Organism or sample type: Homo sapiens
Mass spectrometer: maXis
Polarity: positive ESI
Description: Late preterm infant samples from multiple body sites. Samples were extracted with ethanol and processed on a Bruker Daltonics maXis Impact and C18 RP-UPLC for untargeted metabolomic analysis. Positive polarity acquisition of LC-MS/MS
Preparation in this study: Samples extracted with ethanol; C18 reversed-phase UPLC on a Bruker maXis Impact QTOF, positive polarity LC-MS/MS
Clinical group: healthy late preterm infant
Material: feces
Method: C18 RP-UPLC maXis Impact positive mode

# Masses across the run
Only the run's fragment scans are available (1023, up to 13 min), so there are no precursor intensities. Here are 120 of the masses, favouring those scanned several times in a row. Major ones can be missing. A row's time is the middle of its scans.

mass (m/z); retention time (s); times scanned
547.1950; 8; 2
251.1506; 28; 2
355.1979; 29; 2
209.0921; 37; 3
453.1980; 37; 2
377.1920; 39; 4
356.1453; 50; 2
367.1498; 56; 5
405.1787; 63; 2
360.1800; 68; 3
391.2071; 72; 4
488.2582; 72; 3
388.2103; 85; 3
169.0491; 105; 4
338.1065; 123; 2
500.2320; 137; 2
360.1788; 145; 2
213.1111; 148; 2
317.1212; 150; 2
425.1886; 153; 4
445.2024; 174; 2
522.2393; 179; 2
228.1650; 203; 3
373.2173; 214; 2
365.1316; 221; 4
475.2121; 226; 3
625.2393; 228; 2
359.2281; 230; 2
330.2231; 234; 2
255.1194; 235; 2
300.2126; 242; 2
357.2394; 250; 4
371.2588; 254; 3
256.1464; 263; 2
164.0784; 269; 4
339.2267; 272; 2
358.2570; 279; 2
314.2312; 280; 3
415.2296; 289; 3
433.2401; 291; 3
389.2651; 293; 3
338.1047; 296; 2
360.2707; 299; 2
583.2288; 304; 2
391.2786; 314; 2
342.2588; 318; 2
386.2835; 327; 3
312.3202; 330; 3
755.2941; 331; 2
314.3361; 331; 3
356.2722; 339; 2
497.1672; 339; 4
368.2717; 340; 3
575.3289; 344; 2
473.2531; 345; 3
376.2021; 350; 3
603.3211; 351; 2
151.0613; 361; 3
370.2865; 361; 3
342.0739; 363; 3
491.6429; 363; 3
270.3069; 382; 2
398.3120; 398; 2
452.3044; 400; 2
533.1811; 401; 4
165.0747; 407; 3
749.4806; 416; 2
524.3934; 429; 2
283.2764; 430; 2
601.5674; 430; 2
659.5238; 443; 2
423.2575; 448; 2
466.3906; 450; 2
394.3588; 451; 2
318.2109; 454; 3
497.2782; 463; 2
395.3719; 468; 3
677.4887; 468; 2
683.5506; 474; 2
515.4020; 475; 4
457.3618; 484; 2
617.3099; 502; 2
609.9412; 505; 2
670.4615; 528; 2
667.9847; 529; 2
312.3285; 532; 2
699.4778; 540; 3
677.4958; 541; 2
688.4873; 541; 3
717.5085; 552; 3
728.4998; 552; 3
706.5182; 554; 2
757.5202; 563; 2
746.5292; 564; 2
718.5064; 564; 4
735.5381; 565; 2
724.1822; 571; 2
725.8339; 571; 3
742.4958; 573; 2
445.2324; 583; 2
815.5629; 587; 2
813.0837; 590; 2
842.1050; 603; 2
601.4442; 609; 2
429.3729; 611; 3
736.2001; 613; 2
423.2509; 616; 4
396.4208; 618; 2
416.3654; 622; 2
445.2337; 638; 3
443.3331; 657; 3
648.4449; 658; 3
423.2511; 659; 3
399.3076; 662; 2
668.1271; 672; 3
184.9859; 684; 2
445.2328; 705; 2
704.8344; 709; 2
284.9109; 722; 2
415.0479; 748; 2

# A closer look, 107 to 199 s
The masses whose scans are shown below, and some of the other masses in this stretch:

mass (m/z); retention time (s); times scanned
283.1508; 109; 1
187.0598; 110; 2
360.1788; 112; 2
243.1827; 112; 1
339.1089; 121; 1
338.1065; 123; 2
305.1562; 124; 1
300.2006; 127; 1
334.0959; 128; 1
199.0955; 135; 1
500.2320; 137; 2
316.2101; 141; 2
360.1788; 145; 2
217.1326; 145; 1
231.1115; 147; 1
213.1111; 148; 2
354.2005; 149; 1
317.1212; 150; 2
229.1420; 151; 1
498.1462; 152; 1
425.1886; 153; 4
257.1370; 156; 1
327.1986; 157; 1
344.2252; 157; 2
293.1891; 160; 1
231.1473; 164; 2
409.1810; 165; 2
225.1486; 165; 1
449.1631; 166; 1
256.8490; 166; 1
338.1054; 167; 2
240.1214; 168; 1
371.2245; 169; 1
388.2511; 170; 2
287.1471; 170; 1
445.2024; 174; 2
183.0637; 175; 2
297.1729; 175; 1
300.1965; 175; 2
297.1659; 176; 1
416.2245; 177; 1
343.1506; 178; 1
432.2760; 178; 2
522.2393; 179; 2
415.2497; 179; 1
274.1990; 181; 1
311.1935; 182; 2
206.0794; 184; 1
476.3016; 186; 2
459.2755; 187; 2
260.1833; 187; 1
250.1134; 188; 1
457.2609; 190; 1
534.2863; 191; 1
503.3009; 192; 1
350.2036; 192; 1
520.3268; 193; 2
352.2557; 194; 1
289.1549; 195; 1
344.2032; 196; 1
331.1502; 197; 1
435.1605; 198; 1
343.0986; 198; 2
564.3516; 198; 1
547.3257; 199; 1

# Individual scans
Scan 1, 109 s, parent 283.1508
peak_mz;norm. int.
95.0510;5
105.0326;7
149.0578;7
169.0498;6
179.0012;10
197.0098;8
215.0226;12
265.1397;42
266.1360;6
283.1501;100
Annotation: Formula candidates: C15H23O5+, score 0.58; C10H23N2O7+, score 0.17. The first would be C15H22O5 as [M+H]+. Under C15H23O5+: assigned ions: 265.1397 C15H21O4+, 169.0498 C8H9O4+, 149.0578 C9H9O2+, 105.0326 C7H5O+. Neutral losses: H2O to 265.1397.

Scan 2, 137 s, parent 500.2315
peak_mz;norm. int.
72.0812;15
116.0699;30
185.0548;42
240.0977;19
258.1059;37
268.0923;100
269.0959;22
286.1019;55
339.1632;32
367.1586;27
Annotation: Small ions: 116.0699 C5H10NO2+, 72.0812 C4H10N+.

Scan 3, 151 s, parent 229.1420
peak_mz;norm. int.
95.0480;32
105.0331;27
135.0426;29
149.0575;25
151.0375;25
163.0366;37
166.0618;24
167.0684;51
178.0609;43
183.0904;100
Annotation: Ion formula probably C12H21O4+. Another ion of the same compound would help confirm this. Much of the strong signal is not assigned to this ion.

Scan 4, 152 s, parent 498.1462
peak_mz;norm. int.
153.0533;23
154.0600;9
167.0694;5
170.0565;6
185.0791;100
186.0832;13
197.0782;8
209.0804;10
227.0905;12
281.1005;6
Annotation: Ion formula probably C19H29N3NaO9S+. Another ion of the same compound would help confirm this. Confidence 0.66.

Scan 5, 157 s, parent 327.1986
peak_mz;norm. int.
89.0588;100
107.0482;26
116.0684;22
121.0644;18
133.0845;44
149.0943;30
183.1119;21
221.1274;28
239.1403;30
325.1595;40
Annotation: C18H31O3S+; most likely C18H30O3S as [M+H]+. No structure assigned. A better scan would help confirm this. Confidence 0.78.
Assigned peaks:
107.0482 = C7H7O+
121.0644 = C8H9O+
149.0943 = C10H13O+

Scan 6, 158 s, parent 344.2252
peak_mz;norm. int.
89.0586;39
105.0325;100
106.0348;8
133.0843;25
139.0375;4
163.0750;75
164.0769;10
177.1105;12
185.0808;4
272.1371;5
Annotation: Appears at about the same time as scan 5, and the two masses fit one molecule, C18H30O3S, as [M+H]+ there and [M+NH4]+ here. From this scan alone: Likely heptaethylene glycol, OCCOCCOCCOCCOCCOCCOCCO (C14H30O8, [M+NH4]+). Confidence 0.86. Class: Organooxygen compounds.
Ranked candidates for C14H30O8 [M+NH4]+:
heptaethylene glycol, OCCOCCOCCOCCOCCOCCOCCO 86%
something else 14%
Assigned peaks:
89.0586 = C4H9O2+ from *CCOCCO
105.0325 = C7H5O+
133.0843 = C6H13O3+ from *CCOCCOCCO
139.0375 = C7H7O3+
163.0750 = C10H11O2+
177.1105 = C8H17O4+ from *CCOCCOCCOCCO

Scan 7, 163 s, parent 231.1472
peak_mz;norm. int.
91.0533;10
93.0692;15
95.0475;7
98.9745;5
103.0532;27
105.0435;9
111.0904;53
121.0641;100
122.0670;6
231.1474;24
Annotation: Ion formula C14H19N2O+; adduct and structure open. A better scan would help confirm this. Confidence 0.93.
Assigned peaks:
91.0533 = C7H7+
93.0692 = C7H9+
95.0475 = C6H7O+
103.0532 = C8H7+
105.0435 = C6H5N2+
111.0904 = C6H11N2+
121.0641 = C8H9O+
231.1474 = C14H19N2O+ (precursor)

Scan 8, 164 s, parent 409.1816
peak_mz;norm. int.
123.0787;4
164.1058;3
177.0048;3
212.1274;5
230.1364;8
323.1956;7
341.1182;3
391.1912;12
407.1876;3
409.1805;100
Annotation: Neutral losses: C5H8 to 341.1182.

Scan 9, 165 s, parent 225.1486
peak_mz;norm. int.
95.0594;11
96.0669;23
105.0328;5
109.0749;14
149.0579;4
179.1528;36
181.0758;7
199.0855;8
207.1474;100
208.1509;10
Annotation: Ion formula probably C13H21O3+. Another ion of the same compound would help confirm this. Much of the strong signal is not assigned to this ion.

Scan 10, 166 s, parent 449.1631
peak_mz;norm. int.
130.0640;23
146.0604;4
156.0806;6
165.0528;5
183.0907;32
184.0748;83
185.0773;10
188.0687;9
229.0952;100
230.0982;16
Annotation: Formula candidates: C24H25N4O3S+, score 0.28; C27H21N4O3+, score 0.16.

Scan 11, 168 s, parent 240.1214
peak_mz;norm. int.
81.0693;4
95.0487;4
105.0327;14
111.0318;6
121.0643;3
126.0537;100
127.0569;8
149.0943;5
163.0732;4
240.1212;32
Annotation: C12H18NO4+; most likely C12H17NO4 as [M+H]+. No structure assigned. Confidence 0.73.
Assigned peaks:
81.0693 = C6H9+
95.0487 = C6H7O+
105.0327 = C7H5O+
126.0537 = C6H8NO2+
149.0943 = C10H13O+
240.1212 = C12H18NO4+ (precursor)

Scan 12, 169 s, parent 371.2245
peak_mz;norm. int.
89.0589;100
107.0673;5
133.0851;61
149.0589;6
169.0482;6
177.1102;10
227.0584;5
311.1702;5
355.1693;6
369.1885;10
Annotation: Likely Octaethylene glycol, OCCOCCOCCOCCOCCOCCOCCOCCO (C16H34O9, [M+H]+). Confidence 0.90. Class: Organooxygen compounds.
Ranked candidates for C16H34O9 [M+H]+:
Octaethylene glycol, OCCOCCOCCOCCOCCOCCOCCOCCO 90%
something else 10%
Assigned peaks:
89.0589 = C4H9O2+ from *CCOCCO
133.0851 = C6H13O3+ from *CCOCCOCCO
149.0589 = C9H9O2+
169.0482 = C8H9O4+
177.1102 = C8H17O4+ from *CCOCCOCCOCCO
311.1702 = C13H27O8+

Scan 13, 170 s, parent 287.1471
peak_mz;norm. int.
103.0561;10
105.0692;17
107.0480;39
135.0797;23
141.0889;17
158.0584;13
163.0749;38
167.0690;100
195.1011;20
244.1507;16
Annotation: Tentatively COc1cc(CCCO)cc(OC)c1OC(CO)CO (C14H22O6, [M+H]+). A better scan would help confirm this. Confidence 0.58.
Ranked candidates for C14H22O6 [M+H]+:
COc1cc(CCCO)cc(OC)c1OC(CO)CO 58%
something else 42%
Assigned peaks:
105.0692 = C8H9+
107.0480 = C7H7O+
135.0797 = C9H11O+
141.0889 = C8H13O2+
167.0690 = C9H11O3+
195.1011 = C11H15O3+

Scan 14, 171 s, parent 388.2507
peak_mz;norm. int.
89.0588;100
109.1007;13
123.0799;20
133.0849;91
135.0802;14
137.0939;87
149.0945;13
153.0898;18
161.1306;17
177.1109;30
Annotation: Comes out with scan 12, and the two masses fit one molecule, C16H34O9, as [M+H]+ there and [M+NH4]+ here. Tentatively Octaethylene glycol, OCCOCCOCCOCCOCCOCCOCCOCCO (C16H34O9, [M+NH4]+). Confidence 0.60.
Ranked candidates for C16H34O9 [M+NH4]+:
Octaethylene glycol, OCCOCCOCCOCCOCCOCCOCCOCCO 60%
something else 40%
Assigned peaks:
89.0588 = C4H9O2+
109.1007 = C8H13+
123.0799 = C8H11O+
133.0849 = C6H13O3+
135.0802 = C9H11O+
137.0939 = C9H13O+
149.0945 = C10H13O+
153.0898 = C9H13O2+
161.1306 = C12H17+
177.1109 = C8H17O4+

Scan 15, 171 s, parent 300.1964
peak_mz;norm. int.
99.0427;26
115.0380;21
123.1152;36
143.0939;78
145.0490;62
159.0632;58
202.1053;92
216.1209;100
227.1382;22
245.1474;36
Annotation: No annotation.

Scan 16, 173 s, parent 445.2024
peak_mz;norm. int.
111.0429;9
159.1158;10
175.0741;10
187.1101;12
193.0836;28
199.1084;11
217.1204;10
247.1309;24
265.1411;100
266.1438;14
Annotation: Tentatively dihydrophaseic acid 4-O-glucoside, CC(C=CC1(O)C2(C)COC1(C)CC(OC1OC(CO)C(O)C(O)C1O)C2)=CC(=O)O or a related isomer (C21H32O10, [M+H]+). Confidence 0.69. Class: Prenol lipids.
Assigned peaks:
111.0429 = C6H7O2+
159.1158 = C12H15+
175.0741 = C11H11O2+
187.1101 = C13H15O+
193.0836 = C11H13O3+
217.1204 = C14H17O2+
247.1309 = C15H19O3+
265.1411 = C15H21O4+

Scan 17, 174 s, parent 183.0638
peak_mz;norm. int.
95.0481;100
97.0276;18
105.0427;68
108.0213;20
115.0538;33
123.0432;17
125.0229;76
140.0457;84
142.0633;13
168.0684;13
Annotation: Tentatively Syringaldehyde, COc1cc(C=O)cc(OC)c1O or a related isomer (C9H10O4, [M+H]+). Confidence 0.60. Class: Phenols.
Ranked candidates for C9H10O4 [M+H]+:
Syringaldehyde, COc1cc(C=O)cc(OC)c1O 37%
something else 63%
Assigned peaks:
95.0481 = C6H7O+
97.0276 = C5H5O2+
123.0432 = C7H7O2+
125.0229 = C6H5O3+

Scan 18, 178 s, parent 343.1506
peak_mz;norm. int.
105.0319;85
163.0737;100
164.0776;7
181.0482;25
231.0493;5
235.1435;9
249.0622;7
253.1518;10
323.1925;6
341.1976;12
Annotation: Tentatively Di(propylene glycol) dibenzoate, CC(COCC(C)OC(=O)c1ccccc1)OC(=O)c1ccccc1 or a related isomer (C20H22O5, [M+H]+). A better scan would help confirm this. Confidence 0.65.
Ranked candidates for C20H22O5 [M+H]+:
Di(propylene glycol) dibenzoate, CC(COCC(C)OC(=O)c1ccccc1)OC(=O)c1ccccc1 25%
2-(2-benzoyloxypropoxy)propyl benzoate, CC(COC(=O)c1ccccc1)OCC(C)OC(=O)c1ccccc1 16%
3-(3-benzoyloxypropoxy)propyl benzoate, O=C(OCCCOCCCOC(=O)c1ccccc1)c1ccccc1 8%
something else 51%
Assigned peaks:
105.0319 = C7H5O+
163.0737 = C10H11O2+
181.0482 = C9H9O4+

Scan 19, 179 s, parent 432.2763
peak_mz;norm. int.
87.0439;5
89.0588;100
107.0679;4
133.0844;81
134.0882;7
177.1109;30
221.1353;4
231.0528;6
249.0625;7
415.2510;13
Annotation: Likely Nonaethylene glycol, OCCOCCOCCOCCOCCOCCOCCOCCOCCO (C18H38O10, [M+NH4]+). Confidence 0.78. Class: Organooxygen compounds.
Ranked candidates for C18H38O10 [M+NH4]+:
Nonaethylene glycol, OCCOCCOCCOCCOCCOCCOCCOCCOCCO 78%
something else 22%
Assigned peaks:
87.0439 = C4H7O2+
89.0588 = C4H9O2+ from *CCOCCO
133.0844 = C6H13O3+ from *CCOCCOCCO
177.1109 = C8H17O4+ from *CCOCCOCCOCCO
221.1353 = C10H21O5+ from *CCOCCOCCOCCOCCO
415.2510 = C18H39O10+

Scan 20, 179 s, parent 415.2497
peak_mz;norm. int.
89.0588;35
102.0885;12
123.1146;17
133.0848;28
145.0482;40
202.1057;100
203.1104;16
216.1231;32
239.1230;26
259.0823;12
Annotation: Comes out with scan 19, and together they fit one molecule, C18H38O10, as [M+NH4]+ there and [M+H]+ here. So this ion is probably C18H39O10+.

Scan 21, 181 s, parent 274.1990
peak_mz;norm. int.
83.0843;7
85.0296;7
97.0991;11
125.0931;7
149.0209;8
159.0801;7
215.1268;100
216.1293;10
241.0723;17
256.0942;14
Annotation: C14H28NO4+; most likely C14H28NO4 as [M]+. No structure assigned. A better scan would help confirm this. Confidence 0.81.
Ranked candidates for C14H28NO4 [M]+:
2-(8-carboxyoctanoyloxy)ethyl-trimethylazanium, C[N+](C)(C)CCOC(=O)CCCCCCCC(=O)O (in silico) 16%
something else 84%
Assigned peaks:
83.0843 = C6H11+
85.0296 = C4H5O2+
97.0991 = C7H13+
215.1268 = C11H19O4+

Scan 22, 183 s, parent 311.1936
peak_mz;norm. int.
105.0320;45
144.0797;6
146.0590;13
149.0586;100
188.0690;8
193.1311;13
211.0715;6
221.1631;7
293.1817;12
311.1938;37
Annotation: Ion formula probably C16H27N2O4+. A better scan would help confirm this. Confidence 0.85.
Assigned peaks:
105.0320 = C7H5O+
144.0797 = C10H10N+
146.0590 = C9H8NO+
149.0586 = C9H9O2+
211.0715 = C9H11N2O4+
221.1631 = C13H21N2O+
311.1938 = C16H27N2O4+ (precursor)

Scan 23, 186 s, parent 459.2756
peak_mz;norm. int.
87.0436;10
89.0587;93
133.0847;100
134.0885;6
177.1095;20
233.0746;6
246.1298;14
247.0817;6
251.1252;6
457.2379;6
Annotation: Likely decaethylene glycol, OCCOCCOCCOCCOCCOCCOCCOCCOCCOCCO (C20H42O11, [M+H]+). Confidence 0.87. Class: Organooxygen compounds.
Ranked candidates for C20H42O11 [M+H]+:
decaethylene glycol, OCCOCCOCCOCCOCCOCCOCCOCCOCCOCCO 87%
something else 13%
Assigned peaks:
87.0436 = C4H7O2+
89.0587 = C4H9O2+ from *CCOCCO
133.0847 = C6H13O3+ from *CCOCCOCCO
247.0817 = C10H15O7+
251.1252 = C14H19O4+

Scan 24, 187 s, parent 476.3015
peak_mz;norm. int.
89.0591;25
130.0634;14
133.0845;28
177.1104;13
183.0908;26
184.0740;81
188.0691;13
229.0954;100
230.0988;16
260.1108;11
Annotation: Comes out with scan 23, and together they fit one molecule, C20H42O11, as [M+H]+ there and [M+NH4]+ here. Going by this scan only: Formula candidates: C22H42N3O8+, score 0.10. Small ions: 89.0591 C4H9O2+. Often a marker: 89.0591 (polyethylene glycol unit); isomers are possible.

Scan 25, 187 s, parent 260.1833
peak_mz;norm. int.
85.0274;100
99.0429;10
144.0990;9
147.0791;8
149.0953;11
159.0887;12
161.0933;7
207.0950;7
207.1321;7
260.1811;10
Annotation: Ion formula probably C13H26NO4+. Confidence 0.74.
Assigned peaks:
85.0274 = C4H5O2+
99.0429 = C5H7O2+
147.0791 = C10H11O+
149.0953 = C10H13O+

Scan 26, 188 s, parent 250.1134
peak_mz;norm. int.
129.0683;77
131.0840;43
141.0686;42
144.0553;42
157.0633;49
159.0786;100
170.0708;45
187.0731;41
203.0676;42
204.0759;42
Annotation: Ion formula C14H17O4+; adduct and structure open. The selected precursor is its M+1 isotope peak. Confidence 0.91.

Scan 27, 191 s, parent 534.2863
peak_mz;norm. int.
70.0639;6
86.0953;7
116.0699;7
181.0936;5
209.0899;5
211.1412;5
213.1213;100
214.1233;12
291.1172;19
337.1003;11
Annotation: C26H40N5O7+; most likely C26H39N5O7 as [M+H]+. No structure assigned. A better scan would help confirm this. Confidence 0.81.
Assigned peaks:
70.0639 = C4H8N+
86.0953 = C5H12N+
116.0699 = C5H10NO2+
181.0936 = C4H13N4O4+
337.1003 = C15H17N2O7+

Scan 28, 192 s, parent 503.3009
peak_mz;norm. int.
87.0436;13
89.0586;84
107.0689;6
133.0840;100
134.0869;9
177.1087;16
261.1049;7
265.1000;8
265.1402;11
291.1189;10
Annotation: Likely undecaethylene glycol, OCCOCCOCCOCCOCCOCCOCCOCCOCCOCCOCCO (C22H46O12, [M+H]+). Confidence 0.76. Class: Organooxygen compounds. A better scan would help confirm this.
Ranked candidates for C22H46O12 [M+H]+:
undecaethylene glycol, OCCOCCOCCOCCOCCOCCOCCOCCOCCOCCOCCO 76%
something else 24%
Assigned peaks:
87.0436 = C4H7O2+
89.0586 = C4H9O2+ from *CCOCCO
107.0689 = C4H11O3+ from *OCCOCCO
133.0840 = C6H13O3+ from *CCOCCOCCO
265.1402 = C15H21O4+

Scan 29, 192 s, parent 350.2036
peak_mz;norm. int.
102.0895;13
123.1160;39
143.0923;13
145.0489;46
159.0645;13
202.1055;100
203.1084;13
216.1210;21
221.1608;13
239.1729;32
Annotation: Ion formula probably C18H28N3O4+. A better scan would help confirm this. Confidence 0.59.
Ranked candidates for C18H27N3O4 [M+H]+:
Ile-Ala-Phe, CCC(C)C(N)C(=O)NC(C)C(=O)NC(Cc1ccccc1)C(=O)O 38%
Leu-Ala-Phe, CC(C)CC(N)C(=O)NC(C)C(=O)NC(Cc1ccccc1)C(=O)O 3%
something else 59%
Assigned peaks:
102.0895 = C5H12NO+
123.1160 = C9H15+
145.0489 = C6H9O4+
159.0645 = C7H11O4+
202.1055 = C9H16NO4+
216.1210 = C10H18NO4+
239.1729 = C13H23N2O2+

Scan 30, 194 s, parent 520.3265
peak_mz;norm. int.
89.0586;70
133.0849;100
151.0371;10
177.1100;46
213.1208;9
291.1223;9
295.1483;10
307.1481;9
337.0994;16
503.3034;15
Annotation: Elutes with scan 28, and together they fit one molecule, C22H46O12, as [M+H]+ there and [M+NH4]+ here. Likely undecaethylene glycol, OCCOCCOCCOCCOCCOCCOCCOCCOCCOCCOCCO (C22H46O12, [M+NH4]+). A better scan would help confirm this. Confidence 0.79.
Ranked candidates for C22H46O12 [M+NH4]+:
undecaethylene glycol, OCCOCCOCCOCCOCCOCCOCCOCCOCCOCCOCCO 79%
CCOC(O)COCCOCCOCCOCCOCCOCCOCCOCCOCCO 5%
something else 16%
Assigned peaks:
89.0586 = C4H9O2+ from *CCOCCO
133.0849 = C6H13O3+ from *CCOCCOCCO
151.0371 = C8H7O3+
177.1100 = C8H17O4+ from *CCOCCOCCOCCO
503.3034 = C22H47O12+

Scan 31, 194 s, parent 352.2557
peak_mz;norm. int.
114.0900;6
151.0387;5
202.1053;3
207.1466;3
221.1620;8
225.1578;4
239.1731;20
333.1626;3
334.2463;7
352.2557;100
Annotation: Formula candidates: C19H34N3O3+, score 0.64. The first would be C19H33N3O3 as [M+H]+. Under C19H34N3O3+: assigned ions: 334.2463 C19H32N3O2+, 239.1731 C13H23N2O2+, 225.1578 C12H21N2O2+, 221.1620 C13H21N2O+, 207.1466 C12H19N2O+, 151.0387 C8H7O3+, 114.0900 C6H12NO+. Neutral losses: H2O to 334.2463.

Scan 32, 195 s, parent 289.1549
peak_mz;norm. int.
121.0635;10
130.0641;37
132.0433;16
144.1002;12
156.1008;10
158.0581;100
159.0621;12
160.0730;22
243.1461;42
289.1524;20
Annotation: C16H21N2O3+; most likely C16H20N2O3 as [M+H]+. No structure assigned. Confidence 0.77. Class: Carboxylic acids and derivatives.
Assigned peaks:
121.0635 = C8H9O+
130.0641 = C9H8N+
132.0433 = C8H6NO+
144.1002 = C7H14NO2+
156.1008 = C8H14NO2+
158.0581 = C10H8NO+
243.1461 = C15H19N2O+
289.1524 = C16H21N2O3+ (precursor)

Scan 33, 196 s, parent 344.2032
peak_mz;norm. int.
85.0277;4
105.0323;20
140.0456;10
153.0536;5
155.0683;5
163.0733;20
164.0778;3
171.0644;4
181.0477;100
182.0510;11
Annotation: Ion formula probably C17H30NO6+. Confidence 0.56.
Assigned peaks:
85.0277 = C4H5O2+
105.0323 = C7H5O+
153.0536 = C8H9O3+
155.0683 = C8H11O3+
163.0733 = C10H11O2+
181.0477 = C9H9O4+

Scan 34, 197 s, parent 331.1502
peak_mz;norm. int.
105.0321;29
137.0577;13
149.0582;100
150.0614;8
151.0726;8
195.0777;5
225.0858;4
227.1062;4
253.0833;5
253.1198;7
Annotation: C19H23O5+; most likely C19H22O5 as [M+H]+. No structure assigned. A better scan would help confirm this. Confidence 0.86.
Assigned peaks:
105.0321 = C7H5O+
137.0577 = C8H9O2+
149.0582 = C9H9O2+
195.0777 = C14H11O+
227.1062 = C15H15O2+
253.0833 = C16H13O3+
253.1198 = C17H17O2+

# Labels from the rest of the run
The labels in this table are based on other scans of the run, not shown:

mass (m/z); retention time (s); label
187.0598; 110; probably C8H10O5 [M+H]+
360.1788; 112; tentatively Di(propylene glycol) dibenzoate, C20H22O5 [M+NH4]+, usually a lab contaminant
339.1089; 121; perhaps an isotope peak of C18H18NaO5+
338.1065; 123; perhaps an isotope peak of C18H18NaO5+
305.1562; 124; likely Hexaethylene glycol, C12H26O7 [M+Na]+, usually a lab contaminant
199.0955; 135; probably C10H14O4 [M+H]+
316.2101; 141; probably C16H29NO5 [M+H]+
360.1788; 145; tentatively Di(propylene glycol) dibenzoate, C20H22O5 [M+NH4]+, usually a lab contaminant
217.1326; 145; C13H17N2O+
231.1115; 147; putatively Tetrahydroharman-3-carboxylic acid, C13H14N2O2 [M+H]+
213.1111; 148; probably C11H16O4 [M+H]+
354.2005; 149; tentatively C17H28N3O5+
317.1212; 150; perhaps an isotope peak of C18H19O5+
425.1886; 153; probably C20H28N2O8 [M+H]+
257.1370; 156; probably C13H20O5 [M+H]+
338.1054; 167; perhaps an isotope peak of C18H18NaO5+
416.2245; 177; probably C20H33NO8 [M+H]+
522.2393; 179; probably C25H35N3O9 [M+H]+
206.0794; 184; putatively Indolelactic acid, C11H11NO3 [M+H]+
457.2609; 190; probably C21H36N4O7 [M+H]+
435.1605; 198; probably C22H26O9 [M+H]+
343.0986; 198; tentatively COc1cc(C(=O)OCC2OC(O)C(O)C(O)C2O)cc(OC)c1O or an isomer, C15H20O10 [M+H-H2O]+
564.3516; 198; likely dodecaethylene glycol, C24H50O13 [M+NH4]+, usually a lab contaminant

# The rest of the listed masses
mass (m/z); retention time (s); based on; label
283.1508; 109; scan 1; no label
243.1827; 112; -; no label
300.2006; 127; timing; probably [M+NH4]+ of the molecule that gives 305.1562 (likely Hexaethylene glycol), usually a lab contaminant
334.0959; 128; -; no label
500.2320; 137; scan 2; no label
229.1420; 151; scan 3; tentatively C12H21O4+ (the spectrum may be mixed)
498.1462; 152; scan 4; tentatively C19H29N3NaO9S+
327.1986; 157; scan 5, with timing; probably C18H30O3S [M+H]+, though it may just be [M+H]+ of the molecule that gives 344.2252 (likely heptaethylene glycol), usually a lab contaminant
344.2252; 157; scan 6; likely heptaethylene glycol, C14H30O8 [M+NH4]+, usually a lab contaminant
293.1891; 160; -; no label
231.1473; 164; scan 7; probably C14H19N2O+
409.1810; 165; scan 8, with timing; probably [M+K]+ of the molecule that gives 371.2245 (likely Octaethylene glycol), usually a lab contaminant
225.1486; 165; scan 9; tentatively C13H21O3+ (the spectrum may be mixed)
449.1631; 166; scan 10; no label
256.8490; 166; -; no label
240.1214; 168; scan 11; probably C12H17NO4 [M+H]+
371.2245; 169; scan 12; likely Octaethylene glycol, C16H34O9 [M+H]+, usually a lab contaminant
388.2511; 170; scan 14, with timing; probably [M+NH4]+ of the molecule that gives 371.2245 (likely Octaethylene glycol), usually a lab contaminant
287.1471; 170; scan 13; tentatively COc1cc(CCCO)cc(OC)c1OC(CO)CO, C14H22O6 [M+H]+
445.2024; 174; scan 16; tentatively dihydrophaseic acid 4-O-glucoside or an isomer, C21H32O10 [M+H]+
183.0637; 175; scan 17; tentatively Syringaldehyde or an isomer, C9H10O4 [M+H]+
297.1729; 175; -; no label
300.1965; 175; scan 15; no label
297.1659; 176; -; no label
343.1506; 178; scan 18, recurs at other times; tentatively Di(propylene glycol) dibenzoate or an isomer, C20H22O5 [M+H]+, usually a lab contaminant (perhaps background, or a peak's tail)
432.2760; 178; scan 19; likely Nonaethylene glycol, C18H38O10 [M+NH4]+, usually a lab contaminant
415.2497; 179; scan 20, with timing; probably [M+H]+ of the molecule that gives 432.2760 (likely Nonaethylene glycol), usually a lab contaminant
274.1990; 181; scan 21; probably C14H28NO4 [M]+
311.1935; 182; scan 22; tentatively C16H27N2O4+
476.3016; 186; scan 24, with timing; probably [M+NH4]+ of the molecule that gives 459.2755 (likely decaethylene glycol), usually a lab contaminant
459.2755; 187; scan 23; likely decaethylene glycol, C20H42O11 [M+H]+, usually a lab contaminant
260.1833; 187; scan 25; tentatively C13H26NO4+
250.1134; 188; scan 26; perhaps an isotope peak of C14H17O4+
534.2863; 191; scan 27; probably C26H39N5O7 [M+H]+
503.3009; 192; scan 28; likely undecaethylene glycol, C22H46O12 [M+H]+, usually a lab contaminant
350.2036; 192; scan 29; tentatively C18H28N3O4+
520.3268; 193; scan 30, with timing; probably [M+NH4]+ of the molecule that gives 503.3009 (likely undecaethylene glycol), usually a lab contaminant
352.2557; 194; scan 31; no label
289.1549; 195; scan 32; probably C16H20N2O3 [M+H]+
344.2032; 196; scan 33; tentatively C17H30NO6+
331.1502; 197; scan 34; probably C19H22O5 [M+H]+
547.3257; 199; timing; probably [M+H]+ of the molecule that gives 564.3516 (likely dodecaethylene glycol), usually a lab contaminant

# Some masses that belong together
- At 124 s, 2 masses probably come from one molecule, likely Hexaethylene glycol (C12H26O7), usually a lab contaminant: 305.1562 [M+Na]+ and 300.2006 [M+NH4]+.
- At 169 s, 3 masses probably come from one molecule, likely Octaethylene glycol (C16H34O9), usually a lab contaminant: 371.2245 [M+H]+, 388.2511 [M+NH4]+ and 409.1810 [M+K]+.
- At 178 s, 2 masses probably come from one molecule, likely Nonaethylene glycol (C18H38O10), usually a lab contaminant: 432.2760 [M+NH4]+ and 415.2497 [M+H]+.
- At 187 s, 2 masses probably come from one molecule, likely decaethylene glycol (C20H42O11), usually a lab contaminant: 459.2755 [M+H]+ and 476.3016 [M+NH4]+.
- At 192 s, 2 masses probably come from one molecule, likely undecaethylene glycol (C22H46O12), usually a lab contaminant: 503.3009 [M+H]+ and 520.3268 [M+NH4]+.
- At 198 s, 2 masses probably come from one molecule, likely dodecaethylene glycol (C24H50O13), usually a lab contaminant: 564.3516 [M+NH4]+ and 547.3257 [M+H]+.